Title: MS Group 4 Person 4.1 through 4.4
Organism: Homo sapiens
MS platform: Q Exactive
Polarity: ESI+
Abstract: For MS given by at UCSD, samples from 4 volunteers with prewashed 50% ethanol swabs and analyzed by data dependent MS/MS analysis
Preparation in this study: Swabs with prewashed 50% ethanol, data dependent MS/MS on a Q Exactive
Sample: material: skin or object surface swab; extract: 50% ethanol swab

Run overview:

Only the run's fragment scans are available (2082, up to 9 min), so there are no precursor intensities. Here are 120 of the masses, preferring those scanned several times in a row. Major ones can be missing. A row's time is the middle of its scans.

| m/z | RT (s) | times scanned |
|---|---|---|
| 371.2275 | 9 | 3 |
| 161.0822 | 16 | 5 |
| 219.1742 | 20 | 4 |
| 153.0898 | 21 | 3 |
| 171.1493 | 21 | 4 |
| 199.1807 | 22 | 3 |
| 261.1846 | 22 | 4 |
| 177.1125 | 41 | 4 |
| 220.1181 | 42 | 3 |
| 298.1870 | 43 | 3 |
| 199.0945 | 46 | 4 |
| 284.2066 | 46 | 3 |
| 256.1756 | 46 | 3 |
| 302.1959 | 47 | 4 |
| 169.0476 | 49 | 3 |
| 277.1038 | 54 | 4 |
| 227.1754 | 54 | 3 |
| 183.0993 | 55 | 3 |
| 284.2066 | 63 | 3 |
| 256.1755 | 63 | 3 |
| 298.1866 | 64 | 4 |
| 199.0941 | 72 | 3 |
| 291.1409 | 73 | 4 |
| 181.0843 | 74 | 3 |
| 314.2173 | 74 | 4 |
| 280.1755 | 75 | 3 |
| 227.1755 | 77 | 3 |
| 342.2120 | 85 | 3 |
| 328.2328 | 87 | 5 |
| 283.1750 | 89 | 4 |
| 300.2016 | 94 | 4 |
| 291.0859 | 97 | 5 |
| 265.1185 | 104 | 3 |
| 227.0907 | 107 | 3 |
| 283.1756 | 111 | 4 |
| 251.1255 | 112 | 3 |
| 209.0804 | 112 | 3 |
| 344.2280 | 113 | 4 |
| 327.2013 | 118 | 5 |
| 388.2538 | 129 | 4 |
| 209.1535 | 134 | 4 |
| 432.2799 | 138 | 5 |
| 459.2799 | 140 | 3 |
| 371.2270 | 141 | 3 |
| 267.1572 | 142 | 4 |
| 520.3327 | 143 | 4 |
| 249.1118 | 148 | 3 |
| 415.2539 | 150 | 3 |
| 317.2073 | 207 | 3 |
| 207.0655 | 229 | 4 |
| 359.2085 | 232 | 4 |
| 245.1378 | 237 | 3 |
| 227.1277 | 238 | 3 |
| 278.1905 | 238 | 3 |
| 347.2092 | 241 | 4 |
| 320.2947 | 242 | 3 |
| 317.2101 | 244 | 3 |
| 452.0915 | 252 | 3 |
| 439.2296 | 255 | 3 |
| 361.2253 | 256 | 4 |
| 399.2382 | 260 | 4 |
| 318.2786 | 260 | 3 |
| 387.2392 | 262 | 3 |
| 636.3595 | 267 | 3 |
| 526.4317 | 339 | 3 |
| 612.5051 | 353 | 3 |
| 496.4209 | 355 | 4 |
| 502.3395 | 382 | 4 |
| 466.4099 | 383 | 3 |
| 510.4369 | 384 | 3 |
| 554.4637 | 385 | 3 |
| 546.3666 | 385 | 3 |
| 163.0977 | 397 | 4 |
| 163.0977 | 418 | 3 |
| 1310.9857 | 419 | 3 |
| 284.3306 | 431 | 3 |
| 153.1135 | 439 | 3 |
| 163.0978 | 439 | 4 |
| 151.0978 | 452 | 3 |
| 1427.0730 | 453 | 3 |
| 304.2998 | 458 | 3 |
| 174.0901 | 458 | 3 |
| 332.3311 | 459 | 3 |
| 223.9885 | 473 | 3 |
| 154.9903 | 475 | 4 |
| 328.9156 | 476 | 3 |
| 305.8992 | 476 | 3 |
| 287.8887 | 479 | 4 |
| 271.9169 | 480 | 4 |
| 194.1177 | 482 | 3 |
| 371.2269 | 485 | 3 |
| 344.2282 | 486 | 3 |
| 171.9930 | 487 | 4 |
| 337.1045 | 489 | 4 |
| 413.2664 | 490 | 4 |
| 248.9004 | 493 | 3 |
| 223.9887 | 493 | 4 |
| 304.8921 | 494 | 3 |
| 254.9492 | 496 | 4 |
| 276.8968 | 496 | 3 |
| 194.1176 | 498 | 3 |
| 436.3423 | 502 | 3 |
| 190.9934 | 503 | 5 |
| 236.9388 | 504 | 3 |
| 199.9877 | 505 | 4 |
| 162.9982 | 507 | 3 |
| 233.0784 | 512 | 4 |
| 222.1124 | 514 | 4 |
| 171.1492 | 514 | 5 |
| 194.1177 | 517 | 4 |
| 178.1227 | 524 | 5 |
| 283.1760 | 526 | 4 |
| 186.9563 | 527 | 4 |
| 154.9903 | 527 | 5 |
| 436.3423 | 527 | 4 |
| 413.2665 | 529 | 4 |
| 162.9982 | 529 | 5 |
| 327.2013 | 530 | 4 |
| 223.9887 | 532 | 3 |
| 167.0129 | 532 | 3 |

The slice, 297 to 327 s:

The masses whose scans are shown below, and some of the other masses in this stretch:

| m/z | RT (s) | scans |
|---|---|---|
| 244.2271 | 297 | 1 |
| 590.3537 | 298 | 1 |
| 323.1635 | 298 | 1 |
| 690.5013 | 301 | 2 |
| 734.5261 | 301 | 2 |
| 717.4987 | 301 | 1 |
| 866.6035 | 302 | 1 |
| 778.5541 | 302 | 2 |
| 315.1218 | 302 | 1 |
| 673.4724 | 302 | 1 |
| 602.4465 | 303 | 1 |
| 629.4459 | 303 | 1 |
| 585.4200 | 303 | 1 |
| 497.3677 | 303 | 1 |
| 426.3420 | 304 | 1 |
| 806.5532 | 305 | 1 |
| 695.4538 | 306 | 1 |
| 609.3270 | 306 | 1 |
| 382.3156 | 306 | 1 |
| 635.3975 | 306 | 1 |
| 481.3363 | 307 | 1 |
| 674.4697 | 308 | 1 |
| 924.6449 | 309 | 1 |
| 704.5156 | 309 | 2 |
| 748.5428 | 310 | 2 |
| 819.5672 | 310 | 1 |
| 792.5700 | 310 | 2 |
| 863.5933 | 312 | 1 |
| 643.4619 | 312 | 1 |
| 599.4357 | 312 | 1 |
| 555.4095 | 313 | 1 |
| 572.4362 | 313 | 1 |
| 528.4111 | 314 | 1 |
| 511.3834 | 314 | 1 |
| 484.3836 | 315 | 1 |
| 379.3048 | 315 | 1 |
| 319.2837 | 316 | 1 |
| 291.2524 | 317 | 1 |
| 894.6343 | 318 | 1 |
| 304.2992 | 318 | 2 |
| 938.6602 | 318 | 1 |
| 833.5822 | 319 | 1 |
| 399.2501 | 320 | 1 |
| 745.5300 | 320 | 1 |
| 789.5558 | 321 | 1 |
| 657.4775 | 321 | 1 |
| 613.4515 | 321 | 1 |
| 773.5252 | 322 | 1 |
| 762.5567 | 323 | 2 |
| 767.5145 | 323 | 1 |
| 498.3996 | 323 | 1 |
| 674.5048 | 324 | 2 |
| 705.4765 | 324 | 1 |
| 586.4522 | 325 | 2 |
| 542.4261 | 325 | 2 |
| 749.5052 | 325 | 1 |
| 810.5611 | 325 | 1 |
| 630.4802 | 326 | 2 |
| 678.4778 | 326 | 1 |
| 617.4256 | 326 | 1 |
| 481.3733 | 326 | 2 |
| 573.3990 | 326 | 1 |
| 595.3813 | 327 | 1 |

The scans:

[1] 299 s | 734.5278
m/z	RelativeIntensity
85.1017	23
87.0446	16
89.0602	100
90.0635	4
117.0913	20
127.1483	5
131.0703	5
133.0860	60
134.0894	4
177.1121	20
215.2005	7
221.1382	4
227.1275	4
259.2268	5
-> Likely formula C35H72O14 ([M+NH4]+, ion C35H76NO14+).
Chance of each structure for C35H72O14 [M+NH4]+: 48% CCCCCCCCCOCCOCCOCCOCCOCCOCCOCCOCCOCCOCCOCCOCCOCCO; 52% none of these
Fragment ions: 259.2268 C15H31O3+; 227.1275 C12H19O4+; 221.1382 C10H21O5+; 215.2005 C13H27O2+; 131.0703 C6H11O3+; 127.1483 C9H19+; 117.0913 C6H13O2+; 89.0602 C4H9O2+; 87.0446 C4H7O2+; 85.1017 C6H13+

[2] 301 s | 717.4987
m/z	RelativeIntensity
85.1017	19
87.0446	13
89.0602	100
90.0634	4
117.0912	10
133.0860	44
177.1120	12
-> Comes out with scan 1, and the two masses fit one molecule, C35H72O14, as [M+NH4]+ there and [M+H]+ here. [M+H]+ of C35H72O14; best candidate, uncertain: CCCCCCCCCOCCOCCOCCOCCOCCOCCOCCOCCOCCOCCOCCOCCOCCO.
Chance of each structure for C35H72O14 [M+H]+: 52% CCCCCCCCCOCCOCCOCCOCCOCCOCCOCCOCCOCCOCCOCCOCCOCCO; 48% none of these
Fragment ions: 117.0912 C6H13O2+; 89.0602 C4H9O2+; 87.0446 C4H7O2+; 85.1017 C6H13+

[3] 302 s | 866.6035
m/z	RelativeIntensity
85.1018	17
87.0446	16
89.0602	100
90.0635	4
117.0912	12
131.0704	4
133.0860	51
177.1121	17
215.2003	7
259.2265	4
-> [M+NH4]+ of C41H84O17; a weak lead is CCCCCCCCCOCCOCCOCCOCCOCCOCCOCCOCCOCCOCCOCCOCCOCCOCCOCCOCCO or something close to it.
Chance of each structure for C41H84O17 [M+NH4]+: 41% CCCCCCCCCOCCOCCOCCOCCOCCOCCOCCOCCOCCOCCOCCOCCOCCOCCOCCOCCO; 59% none of these
Fragment ions: 259.2265 C15H31O3+; 215.2003 C13H27O2+; 131.0704 C6H11O3+; 117.0912 C6H13O2+; 89.0602 C4H9O2+; 87.0446 C4H7O2+; 85.1018 C6H13+

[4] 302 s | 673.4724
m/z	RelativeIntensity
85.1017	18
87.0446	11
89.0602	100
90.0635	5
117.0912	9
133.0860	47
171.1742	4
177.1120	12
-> [M+H]+ of C33H68O13; a weak lead is CCCCCCCCCOCCOCCOCCOCCOCCOCCOCCOCCOCCOCCOCCOCCO or something close to it.
Chance of each structure for C33H68O13 [M+H]+: 41% CCCCCCCCCOCCOCCOCCOCCOCCOCCOCCOCCOCCOCCOCCOCCO; 59% none of these
Fragment ions: 171.1742 C11H23O+; 117.0912 C6H13O2+; 89.0602 C4H9O2+; 87.0446 C4H7O2+; 85.1017 C6H13+

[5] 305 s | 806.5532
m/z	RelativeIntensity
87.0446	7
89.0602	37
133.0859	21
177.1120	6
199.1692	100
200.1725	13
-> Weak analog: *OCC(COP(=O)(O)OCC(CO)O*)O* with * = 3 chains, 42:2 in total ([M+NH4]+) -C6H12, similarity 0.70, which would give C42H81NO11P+. By mass alone: 89.0602 C4H9O2+, 87.0446 C4H7O2+. Possible markers: 89.0602 (polyethylene glycol unit).

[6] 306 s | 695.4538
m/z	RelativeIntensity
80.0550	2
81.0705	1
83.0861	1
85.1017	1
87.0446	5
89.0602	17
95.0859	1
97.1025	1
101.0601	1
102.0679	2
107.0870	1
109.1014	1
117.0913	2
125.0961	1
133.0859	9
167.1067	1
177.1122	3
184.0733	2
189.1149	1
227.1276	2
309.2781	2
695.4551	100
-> Comes out with scan 4, and the two masses fit one molecule, C33H68O13, as [M+H]+ there and [M+Na]+ here. So this ion is probably C33H68NaO13+.
Fragment ions: 695.4551 C33H68NaO13+ (precursor); 227.1276 C12H19O4+; 167.1067 C10H15O2+; 125.0961 C8H13O+; 117.0913 C6H13O2+; 109.1014 C8H13+; 101.0601 C5H9O2+; 95.0859 C7H11+; 89.0602 C4H9O2+; 87.0446 C4H7O2+; 85.1017 C6H13+; 83.0861 C6H11+; 81.0705 C6H9+

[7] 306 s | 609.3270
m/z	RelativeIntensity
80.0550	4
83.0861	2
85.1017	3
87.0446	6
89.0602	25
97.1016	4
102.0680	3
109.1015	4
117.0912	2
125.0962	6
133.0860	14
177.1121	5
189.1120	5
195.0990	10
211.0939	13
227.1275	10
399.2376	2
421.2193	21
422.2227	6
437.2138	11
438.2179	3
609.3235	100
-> Ion formula probably C30H50NaO11+.
Fragment ions: 609.3235 C30H50NaO11+ (precursor); 437.2138 C21H34NaO8+; 421.2193 C21H34NaO7+; 227.1275 C12H19O4+; 211.0939 C9H16NaO4+; 195.0990 C9H16NaO3+; 189.1120 C9H17O4+; 125.0962 C8H13O+; 117.0912 C6H13O2+; 109.1015 C8H13+; 97.1016 C7H13+; 89.0602 C4H9O2+; 87.0446 C4H7O2+; 85.1017 C6H13+; 83.0861 C6H11+

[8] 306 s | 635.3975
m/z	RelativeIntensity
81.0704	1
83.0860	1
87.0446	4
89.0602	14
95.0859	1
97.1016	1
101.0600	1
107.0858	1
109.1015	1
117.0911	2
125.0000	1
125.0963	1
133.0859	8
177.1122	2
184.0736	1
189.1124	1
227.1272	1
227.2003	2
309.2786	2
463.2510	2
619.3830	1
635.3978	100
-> [M+Na]+ of C30H60O12; best candidate, uncertain: CCCCCCCCCC(=O)OCCOCCOCCOCCOCCOCCOCCOCCOCCOCCO. Another ion of the same compound would help confirm this.
Fragment ions: 635.3978 C30H60NaO12+ (precursor); 463.2510 C20H40NaO10+; 309.2786 C20H37O2+; 227.2003 C14H27O2+; 227.1272 C12H19O4+; 189.1124 C9H17O4+; 125.0963 C8H13O+; 117.0911 C6H13O2+; 109.1015 C8H13+; 107.0858 C8H11+; 101.0600 C5H9O2+; 97.1016 C7H13+; 95.0859 C7H11+; 89.0602 C4H9O2+; 87.0446 C4H7O2+; 83.0860 C6H11+; 81.0704 C6H9+

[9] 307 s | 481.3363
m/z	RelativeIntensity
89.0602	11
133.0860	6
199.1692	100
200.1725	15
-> Ion formula probably C24H49O9+.
Chance of each structure for C24H48O9 [M+H]+: 25% CCCCCCCCCC(=O)OCCOCCOCCOCCOCCOCCOCCO; 75% none of these
Fragment ions: 199.1692 C12H23O2+; 89.0602 C4H9O2+

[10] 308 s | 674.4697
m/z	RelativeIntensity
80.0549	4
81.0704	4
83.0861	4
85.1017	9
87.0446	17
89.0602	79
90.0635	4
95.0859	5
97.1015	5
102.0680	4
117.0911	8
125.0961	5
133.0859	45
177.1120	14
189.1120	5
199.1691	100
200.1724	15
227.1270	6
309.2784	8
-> Ion formula probably C32H68NO13+. Another ion of the same compound would help confirm this.
Fragment ions: 309.2784 C20H37O2+; 227.1270 C12H19O4+; 199.1691 C12H23O2+; 189.1120 C9H17O4+; 125.0961 C8H13O+; 117.0911 C6H13O2+; 97.1015 C7H13+; 95.0859 C7H11+; 89.0602 C4H9O2+; 87.0446 C4H7O2+; 85.1017 C6H13+; 83.0861 C6H11+; 81.0704 C6H9+

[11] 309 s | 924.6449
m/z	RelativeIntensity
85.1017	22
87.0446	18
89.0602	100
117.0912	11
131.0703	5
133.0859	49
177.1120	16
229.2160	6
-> [M+NH4]+ of C44H90O18; a weak lead is CCCCCCCCCCOCCOCCOCCOCCOCCOCCOCCOCCOCCOCCOCCOCCOCCOCCOCCOCCOCCO or something close to it.
Chance of each structure for C44H90O18 [M+NH4]+: 41% CCCCCCCCCCOCCOCCOCCOCCOCCOCCOCCOCCOCCOCCOCCOCCOCCOCCOCCOCCOCCO; 59% none of these
Fragment ions: 229.2160 C14H29O2+; 131.0703 C6H11O3+; 117.0912 C6H13O2+; 89.0602 C4H9O2+; 87.0446 C4H7O2+; 85.1017 C6H13+

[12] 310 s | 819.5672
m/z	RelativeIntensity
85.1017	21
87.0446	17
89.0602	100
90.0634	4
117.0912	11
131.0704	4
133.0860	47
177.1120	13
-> Ion formula probably C40H83O16+.
Fragment ions: 131.0704 C6H11O3+; 117.0912 C6H13O2+; 89.0602 C4H9O2+; 87.0446 C4H7O2+; 85.1017 C6H13+

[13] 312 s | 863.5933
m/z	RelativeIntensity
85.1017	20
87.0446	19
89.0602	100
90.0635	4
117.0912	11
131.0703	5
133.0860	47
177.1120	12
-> Ion formula probably C42H87O17+. Another ion of the same compound would help confirm this.
Fragment ions: 131.0703 C6H11O3+; 117.0912 C6H13O2+; 89.0602 C4H9O2+; 87.0446 C4H7O2+; 85.1017 C6H13+

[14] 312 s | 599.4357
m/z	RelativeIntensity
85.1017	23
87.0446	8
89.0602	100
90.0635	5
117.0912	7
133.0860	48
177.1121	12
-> [M+H]+ of C30H62O11; a weak lead is CCCCCCCCCCOCCOCCOCCOCCOCCOCCOCCOCCOCCOCCO or something close to it. Class: Organooxygen compounds.
Fragment ions: 117.0912 C6H13O2+; 89.0602 C4H9O2+; 87.0446 C4H7O2+; 85.1017 C6H13+

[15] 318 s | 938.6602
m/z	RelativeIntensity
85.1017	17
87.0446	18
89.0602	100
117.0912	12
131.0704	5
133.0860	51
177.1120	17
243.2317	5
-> [M+NH4]+ of C45H92O18; a weak lead is CCCCCCCCCCCOCCOCCOCCOCCOCCOCCOCCOCCOCCOCCOCCOCCOCCOCCOCCOCCOCCO or something close to it.
Fragment ions: 243.2317 C15H31O2+; 131.0704 C6H11O3+; 117.0912 C6H13O2+; 89.0602 C4H9O2+; 87.0446 C4H7O2+; 85.1017 C6H13+

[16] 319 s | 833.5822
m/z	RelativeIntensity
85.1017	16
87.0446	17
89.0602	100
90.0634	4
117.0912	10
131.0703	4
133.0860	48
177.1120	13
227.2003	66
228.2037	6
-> [M+H]+ of C41H84O16; a weak lead is CCCCCCCCCCCOCCOCCOCCOCCOCCOCCOCCOCCOCCOCCOCCOCCOCCOCCOCCO or something close to it.
Chance of each structure for C41H84O16 [M+H]+: 34% CCCCCCCCCCCOCCOCCOCCOCCOCCOCCOCCOCCOCCOCCOCCOCCOCCOCCOCCO; 66% none of these
Fragment ions: 227.2003 C14H27O2+; 131.0703 C6H11O3+; 117.0912 C6H13O2+; 89.0602 C4H9O2+; 87.0446 C4H7O2+; 85.1017 C6H13+

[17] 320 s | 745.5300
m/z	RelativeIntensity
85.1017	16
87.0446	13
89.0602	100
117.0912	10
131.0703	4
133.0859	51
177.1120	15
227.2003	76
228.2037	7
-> Ion formula probably C37H77O14+.
Fragment ions: 227.2003 C14H27O2+; 131.0703 C6H11O3+; 117.0912 C6H13O2+; 89.0602 C4H9O2+; 87.0446 C4H7O2+; 85.1017 C6H13+

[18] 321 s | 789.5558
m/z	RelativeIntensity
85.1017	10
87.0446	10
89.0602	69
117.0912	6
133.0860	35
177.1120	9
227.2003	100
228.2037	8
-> Ion formula probably C39H81O15+. Class: Organooxygen compounds.
Chance of each structure for C39H80O15 [M+H]+: 41% CCCCCCCCCCCOCCOCCOCCOCCOCCOCCOCCOCCOCCOCCOCCOCCOCCOCCO; 59% none of these
Fragment ions: 227.2003 C14H27O2+; 117.0912 C6H13O2+; 89.0602 C4H9O2+; 87.0446 C4H7O2+; 85.1017 C6H13+

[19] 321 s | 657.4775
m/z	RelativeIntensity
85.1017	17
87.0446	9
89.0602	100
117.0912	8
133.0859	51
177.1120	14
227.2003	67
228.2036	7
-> [M+H]+ of C33H68O12; a weak lead is CCCCCCCCCCCOCCOCCOCCOCCOCCOCCOCCOCCOCCOCCOCCO or something close to it.
Fragment ions: 227.2003 C14H27O2+; 117.0912 C6H13O2+; 89.0602 C4H9O2+; 87.0446 C4H7O2+; 85.1017 C6H13+

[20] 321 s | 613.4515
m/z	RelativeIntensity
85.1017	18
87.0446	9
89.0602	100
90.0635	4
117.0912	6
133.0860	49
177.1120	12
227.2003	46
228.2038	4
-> [M+H]+ of C31H64O11; a weak lead is CCCCCCCCCCCOCCOCCOCCOCCOCCOCCOCCOCCOCCOCCO or something close to it.
Fragment ions: 227.2003 C14H27O2+; 117.0912 C6H13O2+; 89.0602 C4H9O2+; 87.0446 C4H7O2+; 85.1017 C6H13+

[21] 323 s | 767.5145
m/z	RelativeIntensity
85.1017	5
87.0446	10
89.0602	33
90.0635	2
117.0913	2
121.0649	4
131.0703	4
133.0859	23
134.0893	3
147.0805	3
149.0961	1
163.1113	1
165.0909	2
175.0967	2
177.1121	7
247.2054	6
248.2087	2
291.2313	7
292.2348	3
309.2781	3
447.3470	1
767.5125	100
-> By mass alone: 121.0649 C8H9O+, 89.0602 C4H9O2+, 87.0446 C4H7O2+, 85.1017 C6H13+. Possible markers: 89.0602 (polyethylene glycol unit).

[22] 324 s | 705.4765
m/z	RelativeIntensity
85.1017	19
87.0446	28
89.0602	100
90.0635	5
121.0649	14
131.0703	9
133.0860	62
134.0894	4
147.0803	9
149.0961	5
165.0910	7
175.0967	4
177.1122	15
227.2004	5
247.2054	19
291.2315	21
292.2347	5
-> [M+H]+ of C37H68O12; a weak lead is CCCCCCCCCc1ccc(OCCOCCOCCOCCOCCOCCOCCOCCOCCOCCOCCO)cc1 or something close to it.
Chance of each structure for C37H68O12 [M+H]+: 38% CCCCCCCCCc1ccc(OCCOCCOCCOCCOCCOCCOCCOCCOCCOCCOCCO)cc1; 4% CCCCCCC(C)(C)c1ccc(OCCOCCOCCOCCOCCOCCOCCOCCOCCOCCOCCO)cc1; 3% CCC(C)CCC(CC)c1ccc(OCCOCCOCCOCCOCCOCCOCCOCCOCCOCCOCCO)cc1; 55% none of these
Fragment ions: 291.2315 C19H31O2+; 247.2054 C17H27O+; 227.2004 C14H27O2+; 175.0967 C8H15O4+; 165.0910 C10H13O2+; 149.0961 C10H13O+; 147.0803 C10H11O+; 131.0703 C6H11O3+; 121.0649 C8H9O+; 89.0602 C4H9O2+; 87.0446 C4H7O2+; 85.1017 C6H13+

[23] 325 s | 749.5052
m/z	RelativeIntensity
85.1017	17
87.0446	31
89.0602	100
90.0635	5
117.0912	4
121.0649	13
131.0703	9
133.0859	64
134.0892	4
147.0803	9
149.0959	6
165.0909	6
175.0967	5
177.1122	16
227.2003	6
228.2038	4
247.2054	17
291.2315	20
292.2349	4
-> [M+H]+ of C39H72O13; a weak lead is CCCCCCCCCc1ccc(OCCOCCOCCOCCOCCOCCOCCOCCOCCOCCOCCOCCO)cc1 or something close to it.
Chance of each structure for C39H72O13 [M+H]+: 38% CCCCCCCCCc1ccc(OCCOCCOCCOCCOCCOCCOCCOCCOCCOCCOCCOCCO)cc1; 62% none of these
Fragment ions: 291.2315 C19H31O2+; 247.2054 C17H27O+; 227.2003 C14H27O2+; 175.0967 C8H15O4+; 165.0909 C10H13O2+; 149.0959 C10H13O+; 147.0803 C10H11O+; 131.0703 C6H11O3+; 121.0649 C8H9O+; 117.0912 C6H13O2+; 89.0602 C4H9O2+; 87.0446 C4H7O2+; 85.1017 C6H13+

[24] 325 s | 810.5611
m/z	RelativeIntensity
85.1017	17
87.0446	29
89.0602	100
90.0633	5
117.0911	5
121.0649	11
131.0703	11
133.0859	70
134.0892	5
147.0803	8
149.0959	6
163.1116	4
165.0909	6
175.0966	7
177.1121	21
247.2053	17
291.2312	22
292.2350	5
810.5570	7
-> [M+NH4]+ of C41H76O14; a weak lead is CCCCCCCCCc1ccc(OCCOCCOCCOCCOCCOCCOCCOCCOCCOCCOCCOCCOCCO)cc1 or something close to it.
Chance of each structure for C41H76O14 [M+NH4]+: 23% CCCCCCCCCc1ccc(OCCOCCOCCOCCOCCOCCOCCOCCOCCOCCOCCOCCOCCO)cc1; 5% CCCCCCC(C)(C)c1ccc(OCCOCCOCCOCCOCCOCCOCCOCCOCCOCCOCCOCCOCCO)cc1; 5% CCC(C)CCC(CC)c1ccc(OCCOCCOCCOCCOCCOCCOCCOCCOCCOCCOCCOCCOCCO)cc1; 3% CCCCCC(C)(CC)c1ccc(OCCOCCOCCOCCOCCOCCOCCOCCOCCOCCOCCOCCOCCO)cc1; 64% none of these
Fragment ions: 810.5570 C41H80NO14+ (precursor); 291.2312 C19H31O2+; 247.2053 C17H27O+; 175.0966 C8H15O4+; 165.0909 C10H13O2+; 163.1116 C11H15O+; 149.0959 C10H13O+; 147.0803 C10H11O+; 131.0703 C6H11O3+; 121.0649 C8H9O+; 117.0911 C6H13O2+; 89.0602 C4H9O2+; 87.0446 C4H7O2+; 85.1017 C6H13+

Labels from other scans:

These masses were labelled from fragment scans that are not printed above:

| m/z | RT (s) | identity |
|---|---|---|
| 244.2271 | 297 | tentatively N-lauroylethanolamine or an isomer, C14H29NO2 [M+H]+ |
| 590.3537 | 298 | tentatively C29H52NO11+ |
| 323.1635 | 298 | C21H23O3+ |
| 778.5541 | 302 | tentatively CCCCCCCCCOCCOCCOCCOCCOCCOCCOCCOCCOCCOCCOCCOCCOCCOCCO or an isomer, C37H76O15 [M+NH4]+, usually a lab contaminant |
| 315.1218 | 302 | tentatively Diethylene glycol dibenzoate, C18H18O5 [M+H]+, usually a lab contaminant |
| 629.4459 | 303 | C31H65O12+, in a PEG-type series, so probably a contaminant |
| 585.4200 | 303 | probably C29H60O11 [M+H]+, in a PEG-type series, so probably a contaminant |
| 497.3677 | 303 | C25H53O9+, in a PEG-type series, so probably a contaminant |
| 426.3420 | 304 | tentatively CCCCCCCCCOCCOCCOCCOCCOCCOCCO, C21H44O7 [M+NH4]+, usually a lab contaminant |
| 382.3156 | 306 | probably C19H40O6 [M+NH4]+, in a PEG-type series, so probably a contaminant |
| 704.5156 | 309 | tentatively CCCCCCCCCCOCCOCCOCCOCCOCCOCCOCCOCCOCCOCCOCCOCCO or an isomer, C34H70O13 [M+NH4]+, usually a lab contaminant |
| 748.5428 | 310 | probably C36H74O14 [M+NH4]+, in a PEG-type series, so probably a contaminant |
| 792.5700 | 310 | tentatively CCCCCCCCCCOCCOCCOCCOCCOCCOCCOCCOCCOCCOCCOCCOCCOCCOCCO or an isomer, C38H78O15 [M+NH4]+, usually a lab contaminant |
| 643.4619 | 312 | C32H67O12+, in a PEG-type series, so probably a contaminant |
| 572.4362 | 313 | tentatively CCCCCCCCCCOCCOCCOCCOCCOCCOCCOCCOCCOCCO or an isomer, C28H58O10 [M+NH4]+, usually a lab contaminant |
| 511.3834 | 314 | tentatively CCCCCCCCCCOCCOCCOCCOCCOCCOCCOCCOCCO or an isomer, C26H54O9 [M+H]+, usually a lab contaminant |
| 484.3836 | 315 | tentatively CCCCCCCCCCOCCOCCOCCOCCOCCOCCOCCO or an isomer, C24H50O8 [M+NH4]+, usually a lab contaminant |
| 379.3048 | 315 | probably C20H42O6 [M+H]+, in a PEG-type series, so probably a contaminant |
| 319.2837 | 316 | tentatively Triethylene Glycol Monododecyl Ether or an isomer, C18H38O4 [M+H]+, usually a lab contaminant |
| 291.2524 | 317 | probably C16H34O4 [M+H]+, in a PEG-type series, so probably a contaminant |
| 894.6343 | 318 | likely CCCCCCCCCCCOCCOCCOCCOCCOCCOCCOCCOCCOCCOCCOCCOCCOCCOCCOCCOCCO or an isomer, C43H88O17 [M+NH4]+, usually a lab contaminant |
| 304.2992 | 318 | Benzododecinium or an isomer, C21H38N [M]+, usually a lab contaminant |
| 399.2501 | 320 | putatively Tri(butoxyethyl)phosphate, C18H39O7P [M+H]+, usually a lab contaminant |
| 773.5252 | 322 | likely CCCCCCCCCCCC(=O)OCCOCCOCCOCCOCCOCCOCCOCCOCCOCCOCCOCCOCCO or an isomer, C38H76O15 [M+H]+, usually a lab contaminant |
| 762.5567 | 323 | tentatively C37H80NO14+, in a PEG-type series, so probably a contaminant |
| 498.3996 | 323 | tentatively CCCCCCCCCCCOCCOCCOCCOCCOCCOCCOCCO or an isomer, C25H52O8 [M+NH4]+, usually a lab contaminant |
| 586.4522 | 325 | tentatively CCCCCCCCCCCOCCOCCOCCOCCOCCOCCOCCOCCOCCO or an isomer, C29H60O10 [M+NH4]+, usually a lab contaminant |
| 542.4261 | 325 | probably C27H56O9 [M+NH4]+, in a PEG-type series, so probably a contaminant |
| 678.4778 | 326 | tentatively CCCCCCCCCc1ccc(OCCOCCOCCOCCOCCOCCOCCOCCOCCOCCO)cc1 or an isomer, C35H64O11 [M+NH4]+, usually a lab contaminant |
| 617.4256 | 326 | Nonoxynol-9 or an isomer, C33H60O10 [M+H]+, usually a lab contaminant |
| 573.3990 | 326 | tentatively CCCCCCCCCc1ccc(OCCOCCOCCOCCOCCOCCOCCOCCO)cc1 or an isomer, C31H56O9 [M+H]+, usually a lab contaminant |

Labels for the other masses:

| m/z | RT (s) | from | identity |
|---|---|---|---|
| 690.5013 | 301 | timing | probably [M+NH4]+ of the molecule that gives 673.4724 (C33H68O13), usually a lab contaminant |
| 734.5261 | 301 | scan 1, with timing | probably [M+NH4]+ of the molecule that gives 717.4987 (C35H72O14), usually a lab contaminant |
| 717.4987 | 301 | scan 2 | tentatively CCCCCCCCCOCCOCCOCCOCCOCCOCCOCCOCCOCCOCCOCCOCCOCCO, C35H72O14 [M+H]+, usually a lab contaminant |
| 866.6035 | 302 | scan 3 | tentatively CCCCCCCCCOCCOCCOCCOCCOCCOCCOCCOCCOCCOCCOCCOCCOCCOCCOCCOCCO or an isomer, C41H84O17 [M+NH4]+, usually a lab contaminant |
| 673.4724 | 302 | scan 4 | tentatively CCCCCCCCCOCCOCCOCCOCCOCCOCCOCCOCCOCCOCCOCCOCCO or an isomer, C33H68O13 [M+H]+, usually a lab contaminant |
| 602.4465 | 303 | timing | probably [M+NH4]+ of the molecule that gives 585.4200 (C29H60O11), in a PEG-type series, so probably a contaminant |
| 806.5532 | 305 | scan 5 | no label |
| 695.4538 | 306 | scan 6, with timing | probably [M+Na]+ of the molecule that gives 673.4724 (C33H68O13), usually a lab contaminant |
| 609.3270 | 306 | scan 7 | tentatively C30H50NaO11+ |
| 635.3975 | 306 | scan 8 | tentatively CCCCCCCCCC(=O)OCCOCCOCCOCCOCCOCCOCCOCCOCCOCCO, C30H60O12 [M+Na]+, usually a lab contaminant |
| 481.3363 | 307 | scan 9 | tentatively C24H49O9+ |
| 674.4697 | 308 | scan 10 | tentatively C32H68NO13+ |
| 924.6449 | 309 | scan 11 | tentatively CCCCCCCCCCOCCOCCOCCOCCOCCOCCOCCOCCOCCOCCOCCOCCOCCOCCOCCOCCOCCO or an isomer, C44H90O18 [M+NH4]+, usually a lab contaminant |
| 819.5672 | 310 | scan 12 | tentatively C40H83O16+, in a PEG-type series, so probably a contaminant |
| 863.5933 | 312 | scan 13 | tentatively C42H87O17+, in a PEG-type series, so probably a contaminant |
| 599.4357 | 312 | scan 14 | tentatively CCCCCCCCCCOCCOCCOCCOCCOCCOCCOCCOCCOCCOCCO or an isomer, C30H62O11 [M+H]+, usually a lab contaminant |
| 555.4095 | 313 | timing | probably [M+H]+ of the molecule that gives 572.4362 (tentatively CCCCCCCCCCOCCOCCOCCOCCOCCOCCOCCOCCOCCO or an isomer), usually a lab contaminant |
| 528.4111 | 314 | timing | probably [M+NH4]+ of the molecule that gives 511.3834 (tentatively CCCCCCCCCCOCCOCCOCCOCCOCCOCCOCCOCCO or an isomer), usually a lab contaminant |
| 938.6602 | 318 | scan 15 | tentatively CCCCCCCCCCCOCCOCCOCCOCCOCCOCCOCCOCCOCCOCCOCCOCCOCCOCCOCCOCCOCCO or an isomer, C45H92O18 [M+NH4]+, usually a lab contaminant |
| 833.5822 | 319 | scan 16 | tentatively CCCCCCCCCCCOCCOCCOCCOCCOCCOCCOCCOCCOCCOCCOCCOCCOCCOCCOCCO or an isomer, C41H84O16 [M+H]+, usually a lab contaminant |
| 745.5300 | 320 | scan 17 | tentatively C37H77O14+, in a PEG-type series, so probably a contaminant |
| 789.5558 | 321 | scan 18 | tentatively C39H81O15+, in a PEG-type series, so probably a contaminant |
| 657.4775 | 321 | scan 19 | tentatively CCCCCCCCCCCOCCOCCOCCOCCOCCOCCOCCOCCOCCOCCOCCO or an isomer, C33H68O12 [M+H]+, usually a lab contaminant |
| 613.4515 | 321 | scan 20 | tentatively CCCCCCCCCCCOCCOCCOCCOCCOCCOCCOCCOCCOCCOCCO or an isomer, C31H64O11 [M+H]+, usually a lab contaminant |
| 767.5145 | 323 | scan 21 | no label |
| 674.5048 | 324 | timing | probably [M+NH4]+ of the molecule that gives 657.4775 (C33H68O12), usually a lab contaminant |
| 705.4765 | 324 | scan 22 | tentatively CCCCCCCCCc1ccc(OCCOCCOCCOCCOCCOCCOCCOCCOCCOCCOCCO)cc1 or an isomer, C37H68O12 [M+H]+, usually a lab contaminant |
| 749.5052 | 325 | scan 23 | tentatively CCCCCCCCCc1ccc(OCCOCCOCCOCCOCCOCCOCCOCCOCCOCCOCCOCCO)cc1 or an isomer, C39H72O13 [M+H]+, usually a lab contaminant |
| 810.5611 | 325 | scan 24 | tentatively CCCCCCCCCc1ccc(OCCOCCOCCOCCOCCOCCOCCOCCOCCOCCOCCOCCOCCO)cc1 or an isomer, C41H76O14 [M+NH4]+, usually a lab contaminant |
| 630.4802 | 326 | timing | probably [M+NH4]+ of the molecule that gives 613.4515 (tentatively CCCCCCCCCCCOCCOCCOCCOCCOCCOCCOCCOCCOCCOCCO or an isomer), usually a lab contaminant |
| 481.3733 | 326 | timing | probably [M+H]+ of the molecule that gives 498.3996 (tentatively CCCCCCCCCCCOCCOCCOCCOCCOCCOCCOCCO or an isomer), usually a lab contaminant |
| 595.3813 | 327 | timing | probably [M+Na]+ of the molecule that gives 573.3990 (tentatively CCCCCCCCCc1ccc(OCCOCCOCCOCCOCCOCCOCCOCCO)cc1 or an isomer), usually a lab contaminant |

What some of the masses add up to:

- At 301 s, 2 masses probably come from one molecule, tentatively CCCCCCCCCOCCOCCOCCOCCOCCOCCOCCOCCOCCOCCOCCOCCOCCO (C35H72O14), usually a lab contaminant: 717.4987 [M+H]+ and 734.5261 [M+NH4]+.
- At 302 s, 3 masses probably come from one molecule, tentatively CCCCCCCCCOCCOCCOCCOCCOCCOCCOCCOCCOCCOCCOCCOCCO or an isomer (C33H68O13), usually a lab contaminant: 673.4724 [M+H]+, 695.4538 [M+Na]+ and 690.5013 [M+NH4]+.
- At 303 s, 2 masses probably come from one molecule, C29H60O11, in a PEG-type series, so probably a contaminant: 585.4200 [M+H]+ and 602.4465 [M+NH4]+.
- At 313 s, 2 masses probably come from one molecule, tentatively CCCCCCCCCCOCCOCCOCCOCCOCCOCCOCCOCCOCCO or an isomer (C28H58O10), usually a lab contaminant: 572.4362 [M+NH4]+ and 555.4095 [M+H]+.
- At 314 s, 2 masses probably come from one molecule, tentatively CCCCCCCCCCOCCOCCOCCOCCOCCOCCOCCOCCO or an isomer (C26H54O9), usually a lab contaminant: 511.3834 [M+H]+ and 528.4111 [M+NH4]+.
- At 321 s, 2 masses probably come from one molecule, tentatively CCCCCCCCCCCOCCOCCOCCOCCOCCOCCOCCOCCOCCOCCOCCO or an isomer (C33H68O12), usually a lab contaminant: 657.4775 [M+H]+ and 674.5048 [M+NH4]+.
- At 321 s, 2 masses probably come from one molecule, tentatively CCCCCCCCCCCOCCOCCOCCOCCOCCOCCOCCOCCOCCOCCO or an isomer (C31H64O11), usually a lab contaminant: 613.4515 [M+H]+ and 630.4802 [M+NH4]+.
- At 323 s, 2 masses probably come from one molecule, tentatively CCCCCCCCCCCOCCOCCOCCOCCOCCOCCOCCO or an isomer (C25H52O8), usually a lab contaminant: 498.3996 [M+NH4]+ and 481.3733 [M+H]+.
- At 326 s, 2 masses probably come from one molecule, tentatively CCCCCCCCCc1ccc(OCCOCCOCCOCCOCCOCCOCCOCCO)cc1 or an isomer (C31H56O9), usually a lab contaminant: 573.3990 [M+H]+ and 595.3813 [M+Na]+.